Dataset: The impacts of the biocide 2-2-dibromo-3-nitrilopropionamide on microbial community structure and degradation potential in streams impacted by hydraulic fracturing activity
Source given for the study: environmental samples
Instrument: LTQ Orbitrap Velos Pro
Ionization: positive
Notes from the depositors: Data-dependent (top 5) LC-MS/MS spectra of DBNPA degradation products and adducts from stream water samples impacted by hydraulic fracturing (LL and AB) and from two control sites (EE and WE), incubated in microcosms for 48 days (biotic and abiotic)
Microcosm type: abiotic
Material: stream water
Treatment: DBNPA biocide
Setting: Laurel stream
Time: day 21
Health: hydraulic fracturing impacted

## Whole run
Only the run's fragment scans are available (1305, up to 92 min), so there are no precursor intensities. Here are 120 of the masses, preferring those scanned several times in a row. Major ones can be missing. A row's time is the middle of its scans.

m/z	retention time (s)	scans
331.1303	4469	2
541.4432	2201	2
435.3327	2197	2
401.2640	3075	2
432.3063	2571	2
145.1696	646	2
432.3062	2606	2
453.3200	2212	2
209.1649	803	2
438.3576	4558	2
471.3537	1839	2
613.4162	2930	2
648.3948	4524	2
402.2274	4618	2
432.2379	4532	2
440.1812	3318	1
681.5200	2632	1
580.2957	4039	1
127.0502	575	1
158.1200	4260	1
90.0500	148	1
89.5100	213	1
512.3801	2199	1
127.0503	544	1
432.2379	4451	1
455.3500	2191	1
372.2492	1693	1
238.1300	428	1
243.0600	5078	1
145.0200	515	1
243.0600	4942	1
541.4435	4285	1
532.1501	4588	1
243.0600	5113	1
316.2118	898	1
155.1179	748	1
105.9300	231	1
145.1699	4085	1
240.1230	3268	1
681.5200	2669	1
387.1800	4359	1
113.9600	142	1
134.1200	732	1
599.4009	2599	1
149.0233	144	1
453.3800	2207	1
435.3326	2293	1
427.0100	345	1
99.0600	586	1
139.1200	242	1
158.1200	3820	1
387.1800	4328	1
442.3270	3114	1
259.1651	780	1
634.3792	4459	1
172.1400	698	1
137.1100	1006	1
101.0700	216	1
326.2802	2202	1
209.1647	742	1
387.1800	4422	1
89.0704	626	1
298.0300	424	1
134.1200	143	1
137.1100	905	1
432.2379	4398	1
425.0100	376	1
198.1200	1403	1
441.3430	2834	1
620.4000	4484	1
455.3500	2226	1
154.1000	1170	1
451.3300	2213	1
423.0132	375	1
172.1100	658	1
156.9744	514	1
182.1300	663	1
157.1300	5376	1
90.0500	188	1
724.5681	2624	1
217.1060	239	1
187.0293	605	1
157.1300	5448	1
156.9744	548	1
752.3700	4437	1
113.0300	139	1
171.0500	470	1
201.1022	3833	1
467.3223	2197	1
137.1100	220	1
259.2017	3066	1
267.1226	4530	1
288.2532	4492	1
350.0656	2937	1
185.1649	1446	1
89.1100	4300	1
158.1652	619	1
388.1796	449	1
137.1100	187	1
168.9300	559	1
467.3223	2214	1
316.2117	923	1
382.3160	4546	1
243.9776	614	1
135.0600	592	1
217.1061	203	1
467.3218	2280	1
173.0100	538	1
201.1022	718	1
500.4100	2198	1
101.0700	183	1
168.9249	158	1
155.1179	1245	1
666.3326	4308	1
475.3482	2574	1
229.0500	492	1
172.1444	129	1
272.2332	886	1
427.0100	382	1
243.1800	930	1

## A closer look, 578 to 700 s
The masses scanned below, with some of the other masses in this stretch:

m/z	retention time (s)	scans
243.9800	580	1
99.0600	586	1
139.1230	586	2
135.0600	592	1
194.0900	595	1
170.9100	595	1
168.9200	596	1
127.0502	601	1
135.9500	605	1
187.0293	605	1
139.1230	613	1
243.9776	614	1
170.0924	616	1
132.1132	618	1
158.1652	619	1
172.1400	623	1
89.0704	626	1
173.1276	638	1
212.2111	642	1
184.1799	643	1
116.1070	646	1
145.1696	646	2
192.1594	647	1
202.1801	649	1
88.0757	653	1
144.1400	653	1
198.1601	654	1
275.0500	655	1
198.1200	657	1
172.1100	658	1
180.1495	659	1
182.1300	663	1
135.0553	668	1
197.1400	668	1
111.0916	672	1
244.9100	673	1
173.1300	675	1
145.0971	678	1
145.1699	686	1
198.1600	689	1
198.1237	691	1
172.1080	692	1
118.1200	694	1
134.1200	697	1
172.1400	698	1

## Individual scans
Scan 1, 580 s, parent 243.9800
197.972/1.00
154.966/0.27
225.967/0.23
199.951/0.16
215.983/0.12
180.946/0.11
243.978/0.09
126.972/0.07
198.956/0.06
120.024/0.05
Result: Reads as inorganic or metal-containing ion. Confidence 0.80.

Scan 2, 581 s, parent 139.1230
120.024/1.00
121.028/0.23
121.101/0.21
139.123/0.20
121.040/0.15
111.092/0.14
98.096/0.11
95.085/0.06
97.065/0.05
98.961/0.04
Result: C8H15N2+; most likely C8H14N2 as [M+H]+. No structure assigned. Much of the strong signal is not assigned to this ion.

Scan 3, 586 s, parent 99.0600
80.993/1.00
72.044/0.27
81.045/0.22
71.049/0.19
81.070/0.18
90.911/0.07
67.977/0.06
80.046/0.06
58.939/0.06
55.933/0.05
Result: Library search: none. No formula scored well.

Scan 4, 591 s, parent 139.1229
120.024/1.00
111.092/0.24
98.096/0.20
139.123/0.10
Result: C8H15N2+; most likely C8H14N2 as [M+H]+. No structure assigned. Much of the strong signal is not assigned to this ion.

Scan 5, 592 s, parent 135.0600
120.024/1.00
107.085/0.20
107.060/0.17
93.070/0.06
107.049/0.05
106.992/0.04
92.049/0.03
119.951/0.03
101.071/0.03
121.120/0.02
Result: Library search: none. No formula scored well.

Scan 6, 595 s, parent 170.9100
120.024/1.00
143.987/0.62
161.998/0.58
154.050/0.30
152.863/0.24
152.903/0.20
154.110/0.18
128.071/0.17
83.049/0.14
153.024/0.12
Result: Reads as inorganic or metal-containing ion. This scan alone may not settle the call. Confidence 0.78.

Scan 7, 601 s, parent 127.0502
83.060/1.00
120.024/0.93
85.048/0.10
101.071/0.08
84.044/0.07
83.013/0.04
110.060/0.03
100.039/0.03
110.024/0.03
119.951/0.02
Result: C5H7N2O2+; most likely C5H6N2O2 as [M+H]+. No structure assigned. Much of the strong signal is not assigned to this ion.

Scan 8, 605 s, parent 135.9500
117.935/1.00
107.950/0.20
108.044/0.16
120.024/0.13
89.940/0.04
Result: Reads as inorganic or metal-containing ion. Confidence 0.80.

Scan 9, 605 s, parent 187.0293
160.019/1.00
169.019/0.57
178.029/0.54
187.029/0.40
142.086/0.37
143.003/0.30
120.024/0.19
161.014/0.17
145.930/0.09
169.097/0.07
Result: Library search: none. No formula scored well. Neutral losses: H2O to 169.019, HCN to 160.019.

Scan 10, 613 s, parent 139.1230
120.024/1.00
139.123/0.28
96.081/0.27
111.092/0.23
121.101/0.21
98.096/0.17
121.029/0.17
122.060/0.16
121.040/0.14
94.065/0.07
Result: Tentative composition C8H15N2+. This spectrum alone may not be enough to confirm it. Much of the strong signal is not assigned to this ion.

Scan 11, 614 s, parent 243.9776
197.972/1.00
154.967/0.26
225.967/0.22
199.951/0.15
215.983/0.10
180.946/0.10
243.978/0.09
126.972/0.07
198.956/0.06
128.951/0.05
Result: Reads as inorganic or metal-containing ion. Confidence 0.80.

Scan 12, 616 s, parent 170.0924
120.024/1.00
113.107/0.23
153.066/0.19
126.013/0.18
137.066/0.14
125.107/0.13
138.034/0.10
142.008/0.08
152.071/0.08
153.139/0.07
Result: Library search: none. No formula scored well. Neutral losses: NH3 to 153.066.

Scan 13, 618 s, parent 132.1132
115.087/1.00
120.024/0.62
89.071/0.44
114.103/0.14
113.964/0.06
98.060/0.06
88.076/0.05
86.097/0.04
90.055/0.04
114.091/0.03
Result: C5H14N3O+; most likely C5H13N3O as [M+H]+. No structure assigned. Confidence 0.86.
Annotated peaks:
  88.076: C4H10NO+ (CH4N2 lost)
  89.071: C3H9N2O+ (C2H5N lost)
  114.103: C5H12N3+ (H2O lost)
  115.087: C5H11N2O+ (NH3 lost)

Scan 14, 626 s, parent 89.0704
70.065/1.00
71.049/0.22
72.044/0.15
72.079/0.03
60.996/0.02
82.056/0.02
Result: Tentative composition C3H9N2O+. This spectrum alone may not be enough to confirm it. Much of the strong signal is not assigned to this ion.

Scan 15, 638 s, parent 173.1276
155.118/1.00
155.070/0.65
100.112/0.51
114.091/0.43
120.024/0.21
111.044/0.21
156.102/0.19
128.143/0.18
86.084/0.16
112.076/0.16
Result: C8H17N2O2+; most likely C8H16N2O2 as [M+H]+. No structure assigned. Confidence 0.82.
Annotated peaks:
  100.112: C6H14N+ (C2H3NO2 lost)
  112.076: C6H10NO+ (C2H7NO lost)
  114.091: C6H12NO+ (C2H5NO lost)
  155.118: C8H15N2O+ (H2O lost)
  156.102: C8H14NO2+ (NH3 lost)

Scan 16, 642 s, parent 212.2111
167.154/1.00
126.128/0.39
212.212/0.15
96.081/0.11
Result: C12H26N3+; most likely C12H25N3 as [M+H]+. No structure assigned. Confidence 0.97.
Annotated peaks:
  96.081: C6H10N+
  126.128: C8H16N+ (C4H10N2 lost)
  167.154: C10H19N2+ (C2H7N lost)
  212.212: C12H26N3+ precursor

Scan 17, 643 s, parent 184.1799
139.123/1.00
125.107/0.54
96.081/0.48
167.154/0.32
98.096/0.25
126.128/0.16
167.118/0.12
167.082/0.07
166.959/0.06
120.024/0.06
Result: Tentative composition C10H22N3+. Confidence 0.82.
Annotated peaks:
  96.081: C6H10N+ (C4H12N2 lost)
  98.096: C6H12N+ (C4H10N2 lost)
  125.107: C7H13N2+ (C3H9N lost)
  126.128: C8H16N+ (C2H6N2 lost)
  139.123: C8H15N2+ (C2H7N lost)
  167.154: C10H19N2+ (NH3 lost)

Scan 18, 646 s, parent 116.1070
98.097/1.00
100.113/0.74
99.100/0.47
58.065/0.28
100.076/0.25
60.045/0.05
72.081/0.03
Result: The ion is C6H14NO+. Confidence 1.00.
Annotated peaks:
  58.065: C3H8N+ (C3H6O lost)
  60.045: C2H6NO+ (C4H8 lost)
  98.097: C6H12N+ (H2O lost)
  100.076: C5H10NO+ (CH4 lost)

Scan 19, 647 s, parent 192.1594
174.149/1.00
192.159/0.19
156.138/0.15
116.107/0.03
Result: [M+H]+ of C9H21NO3; a weak lead is Triisopropanolamine, CC(O)CN(CC(C)O)CC(C)O or something close to it. Confidence 0.61.
Ranked candidates for C9H21NO3 [M+H]+:
  Triisopropanolamine, CC(O)CN(CC(C)O)CC(C)O, p=26%
  other, p=74%
Annotated peaks:
  156.138: C9H18NO+ (2 H2O lost)
  174.149: C9H20NO2+ (H2O lost)
  192.159: C9H22NO3+ precursor

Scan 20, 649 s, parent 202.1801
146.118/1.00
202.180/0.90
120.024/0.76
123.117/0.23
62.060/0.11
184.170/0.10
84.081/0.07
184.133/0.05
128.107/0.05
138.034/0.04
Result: [M+H]+ of C11H23NO2; a weak lead is 4-Hydroxy-1-(2-hydroxyethyl)-2,2,6,6-tetramethylpiperidine, CC1(C)CC(O)CC(C)(C)N1CCO or something close to it. Confidence 0.57.
Ranked candidates for C11H23NO2 [M+H]+:
  4-Hydroxy-1-(2-hydroxyethyl)-2,2,6,6-tetramethylpiperidine, CC1(C)CC(O)CC(C)(C)N1CCO, p=35%
  1-(1-hydroxyethyl)-2,2,6,6-tetramethylpiperidin-4-ol, CC(O)N1C(C)(C)CC(O)CC1(C)C, p=6%
  1-(2-hydroxyethyl)-2,2,5,5-tetramethylpiperidin-4-ol, CC1(C)CN(CCO)C(C)(C)CC1O, p=5%
  other, p=54%
Annotated peaks:
  62.060: C2H8NO+
  84.081: C5H10N+
  123.117: C9H15+
  128.107: C7H14NO+ (C4H10O lost)
  146.118: C7H16NO2+ (C4H8 lost)
  184.170: C11H22NO+ (H2O lost)
  202.180: C11H24NO2+ precursor

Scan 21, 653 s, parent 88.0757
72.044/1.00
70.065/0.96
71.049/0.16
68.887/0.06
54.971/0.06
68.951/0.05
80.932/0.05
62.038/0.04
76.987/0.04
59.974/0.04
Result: The ion is C4H10NO+. Confidence 0.91.
Ranked candidates for C4H9NO [M+H]+:
  Dimethylacetamide, CC(=O)N(C)C, p=14%
  Isobutyramide, CC(C)C(N)=O, p=13%
  1-amino-2-methylcyclopropan-1-ol, CC1CC1(N)O, p=7%
  2-amino-2-methylcyclopropan-1-ol, CC1(N)CC1O, p=5%
  Butyramide, CCCC(N)=O, p=3%
  other, p=58%
Annotated peaks:
  70.065: C4H8N+ (H2O lost)
  71.049: C4H7O+ (NH3 lost)
  72.044: C3H6NO+ (CH4 lost)

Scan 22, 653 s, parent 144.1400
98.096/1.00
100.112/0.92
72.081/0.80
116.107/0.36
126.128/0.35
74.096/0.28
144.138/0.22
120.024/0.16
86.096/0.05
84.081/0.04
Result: C8H18NO+; most likely C8H17NO as [M+H]+. No structure assigned. Confidence 0.91.
Annotated peaks:
  72.081: C4H10N+ (C4H8O lost)
  74.096: C4H12N+ (C4H6O lost)
  84.081: C5H10N+ (C3H8O lost)
  86.096: C5H12N+ (C3H6O lost)
  98.096: C6H12N+ (C2H6O lost)
  100.112: C6H14N+ (C2H4O lost)
  116.107: C6H14NO+ (C2H4 lost)
  126.128: C8H16N+ (H2O lost)
  144.138: C8H18NO+ precursor

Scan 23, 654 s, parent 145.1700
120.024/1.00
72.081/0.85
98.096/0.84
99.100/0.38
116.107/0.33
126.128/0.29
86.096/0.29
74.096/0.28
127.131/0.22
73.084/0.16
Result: C8H21N2+; most likely C8H20N2 as [M+H]+. No structure assigned. Much of the strong signal is not assigned to this ion.

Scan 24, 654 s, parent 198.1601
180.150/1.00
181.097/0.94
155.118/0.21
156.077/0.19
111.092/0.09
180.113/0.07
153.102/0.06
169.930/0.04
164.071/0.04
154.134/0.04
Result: The ion is C10H20N3O+. Confidence 0.96.
Annotated peaks:
  111.092: C6H11N2+ (C4H9NO lost)
  153.102: C8H13N2O+ (C2H7N lost)
  155.118: C8H15N2O+ (C2H5N lost)
  180.150: C10H18N3+ (H2O lost)

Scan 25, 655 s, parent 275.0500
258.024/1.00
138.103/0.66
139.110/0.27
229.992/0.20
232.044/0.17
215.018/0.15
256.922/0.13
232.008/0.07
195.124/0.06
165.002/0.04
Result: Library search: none. No formula scored well. Neutral losses: NH3 to 258.024, HNCO to 232.044, C2H7N to 229.992.

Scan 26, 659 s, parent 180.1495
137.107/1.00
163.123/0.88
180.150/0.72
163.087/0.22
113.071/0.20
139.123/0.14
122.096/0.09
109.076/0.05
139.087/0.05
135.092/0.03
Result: The ion is C10H18N3+. Confidence 1.00.
Annotated peaks:
  109.076: C6H9N2+ (C4H9N lost)
  122.096: C8H12N+ (C2H6N2 lost)
  137.107: C8H13N2+ (C2H5N lost)
  139.123: C8H15N2+ (C2H3N lost)
  163.123: C10H15N2+ (NH3 lost)
  180.150: C10H18N3+ precursor

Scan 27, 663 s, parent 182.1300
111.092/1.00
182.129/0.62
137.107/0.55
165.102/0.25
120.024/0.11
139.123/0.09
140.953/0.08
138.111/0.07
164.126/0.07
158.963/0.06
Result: C9H16N3O+; most likely C9H15N3O as [M+H]+. No structure assigned. Confidence 0.89.
Annotated peaks:
  111.092: C6H11N2+ (C3H5NO lost)
  137.107: C8H13N2+ (CH3NO lost)
  139.123: C8H15N2+ (HNCO lost)
  165.102: C9H13N2O+ (NH3 lost)
  182.129: C9H16N3O+ precursor

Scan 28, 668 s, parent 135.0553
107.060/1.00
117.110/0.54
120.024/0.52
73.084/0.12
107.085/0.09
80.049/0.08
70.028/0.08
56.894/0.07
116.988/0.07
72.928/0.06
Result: The ion is C7H7N2O+. Much of the strong signal is not assigned to this ion.

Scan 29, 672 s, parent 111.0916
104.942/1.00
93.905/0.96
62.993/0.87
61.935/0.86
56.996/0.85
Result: Tentative composition C6H11N2+. Much of the strong signal is not assigned to this ion.

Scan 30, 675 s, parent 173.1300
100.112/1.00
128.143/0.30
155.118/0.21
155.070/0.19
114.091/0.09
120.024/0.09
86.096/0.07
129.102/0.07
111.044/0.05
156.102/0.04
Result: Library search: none. No formula scored well. Small ions: 100.112 C6H14N+, 86.096 C5H12N+.

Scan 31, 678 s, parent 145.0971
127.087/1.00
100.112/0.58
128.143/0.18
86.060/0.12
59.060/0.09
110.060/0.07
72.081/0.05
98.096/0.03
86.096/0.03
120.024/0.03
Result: C6H13N2O2+; most likely C6H12N2O2 as [M+H]+. No structure assigned. Confidence 0.78.
Annotated peaks:
  59.060: C2H7N2+ (C4H6O2 lost)
  72.081: C4H10N+ (C2H3NO2 lost)
  86.060: C4H8NO+ (C2H5NO lost)
  110.060: C6H8NO+ (H2O + NH3 lost)
  127.087: C6H11N2O+ (H2O lost)

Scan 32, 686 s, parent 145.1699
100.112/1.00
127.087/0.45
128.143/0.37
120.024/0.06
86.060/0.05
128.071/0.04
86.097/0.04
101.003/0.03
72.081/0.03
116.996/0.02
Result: C8H21N2+; most likely C8H20N2 as [M+H]+. No structure assigned. This scan alone may not settle the call. Confidence 0.90.
Annotated peaks:
  100.112: C6H14N+ (C2H7N lost)
  128.143: C8H18N+ (NH3 lost)

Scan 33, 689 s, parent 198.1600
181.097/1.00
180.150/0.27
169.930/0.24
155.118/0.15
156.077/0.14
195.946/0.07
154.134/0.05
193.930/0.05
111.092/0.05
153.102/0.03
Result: Tentative composition C10H20N3O+. This spectrum alone may not be enough to confirm it. Much of the strong signal is not assigned to this ion.

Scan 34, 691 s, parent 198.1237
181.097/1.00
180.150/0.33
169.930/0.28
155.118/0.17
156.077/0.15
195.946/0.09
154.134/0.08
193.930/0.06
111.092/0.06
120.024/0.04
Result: C9H16N3O2+; most likely C9H15N3O2 as [M+H]+. No structure assigned. Confidence 0.78.
Annotated peaks:
  111.092: C6H11N2+ (C3H5NO2 lost)
  154.134: C8H16N3+ (CO2 lost)
  155.118: C8H15N2O+ (HNCO lost)
  156.077: C6H10N3O2+ (C3H6 lost)
  181.097: C9H13N2O2+ (NH3 lost)

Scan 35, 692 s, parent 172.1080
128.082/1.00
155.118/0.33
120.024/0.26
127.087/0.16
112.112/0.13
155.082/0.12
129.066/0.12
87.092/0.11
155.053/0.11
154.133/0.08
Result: C7H14N3O2+; most likely C7H13N3O2 as [M+H]+. No structure assigned. Confidence 0.93.
Annotated peaks:
  87.092: C4H11N2+ (C3H3NO2 lost)
  127.087: C6H11N2O+ (CH3NO lost)
  128.082: C5H10N3O+ (C2H4O lost)
  129.066: C5H9N2O2+ (C2H5N lost)
  155.082: C7H11N2O2+ (NH3 lost)

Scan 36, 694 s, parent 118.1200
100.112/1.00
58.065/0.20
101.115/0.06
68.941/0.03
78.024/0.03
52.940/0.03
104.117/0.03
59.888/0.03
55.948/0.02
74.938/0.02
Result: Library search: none. No formula scored well. Small ions: 58.065 C3H8N+.

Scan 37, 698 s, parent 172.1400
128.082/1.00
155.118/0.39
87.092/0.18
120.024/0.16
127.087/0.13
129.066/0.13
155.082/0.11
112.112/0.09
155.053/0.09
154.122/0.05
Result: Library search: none. No formula scored well.

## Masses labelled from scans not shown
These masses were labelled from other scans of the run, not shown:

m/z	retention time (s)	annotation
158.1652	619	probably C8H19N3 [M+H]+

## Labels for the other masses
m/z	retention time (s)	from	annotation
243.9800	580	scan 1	probably an inorganic or metal-containing ion
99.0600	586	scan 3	no label
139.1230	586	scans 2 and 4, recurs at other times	probably C8H14N2 [M+H]+ (the spectrum may be mixed) (perhaps background, or a peak's tail)
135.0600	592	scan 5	no label
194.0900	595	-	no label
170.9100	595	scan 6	probably an inorganic or metal-containing ion
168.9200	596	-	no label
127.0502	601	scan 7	probably C5H6N2O2 [M+H]+ (the spectrum may be mixed)
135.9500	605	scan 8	probably an inorganic or metal-containing ion
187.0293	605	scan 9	no label
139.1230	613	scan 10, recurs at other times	tentatively C8H15N2+ (the spectrum may be mixed) (perhaps background, or a peak's tail)
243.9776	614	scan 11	probably an inorganic or metal-containing ion
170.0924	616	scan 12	no label
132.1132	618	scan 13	probably C5H13N3O [M+H]+
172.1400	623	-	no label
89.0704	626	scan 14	tentatively C3H9N2O+ (the spectrum may be mixed)
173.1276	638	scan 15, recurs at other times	probably C8H16N2O2 [M+H]+ (perhaps background, or a peak's tail)
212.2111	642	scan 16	probably C12H25N3 [M+H]+
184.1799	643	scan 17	tentatively C10H22N3+
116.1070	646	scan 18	C6H14NO+
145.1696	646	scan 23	probably C8H20N2 [M+H]+ (the spectrum may be mixed)
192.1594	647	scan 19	tentatively Triisopropanolamine or an isomer, C9H21NO3 [M+H]+, usually a lab contaminant
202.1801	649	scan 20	tentatively 4-Hydroxy-1-(2-hydroxyethyl)-2,2,6,6-tetramethylpiperidine or an isomer, C11H23NO2 [M+H]+, usually a lab contaminant
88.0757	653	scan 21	C4H10NO+
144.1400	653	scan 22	probably C8H17NO [M+H]+
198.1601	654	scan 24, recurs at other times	C10H20N3O+ (perhaps background, or a peak's tail)
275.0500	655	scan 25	no label
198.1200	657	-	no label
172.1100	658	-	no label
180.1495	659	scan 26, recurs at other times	C10H18N3+ (perhaps background, or a peak's tail)
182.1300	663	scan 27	probably C9H15N3O [M+H]+
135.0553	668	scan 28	probably C7H7N2O+ (the spectrum may be mixed)
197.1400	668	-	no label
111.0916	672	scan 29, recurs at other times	tentatively C6H11N2+ (the spectrum may be mixed) (perhaps background, or a peak's tail)
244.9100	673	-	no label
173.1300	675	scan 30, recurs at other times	no label (perhaps background, or a peak's tail)
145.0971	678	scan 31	probably C6H12N2O2 [M+H]+
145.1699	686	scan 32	probably C8H20N2 [M+H]+
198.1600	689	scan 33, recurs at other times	tentatively C10H20N3O+ (the spectrum may be mixed) (perhaps background, or a peak's tail)
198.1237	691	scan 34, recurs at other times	probably C9H15N3O2 [M+H]+ (perhaps background, or a peak's tail)
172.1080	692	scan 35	probably C7H13N3O2 [M+H]+
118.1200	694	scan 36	no label
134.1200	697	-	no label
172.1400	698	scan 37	no label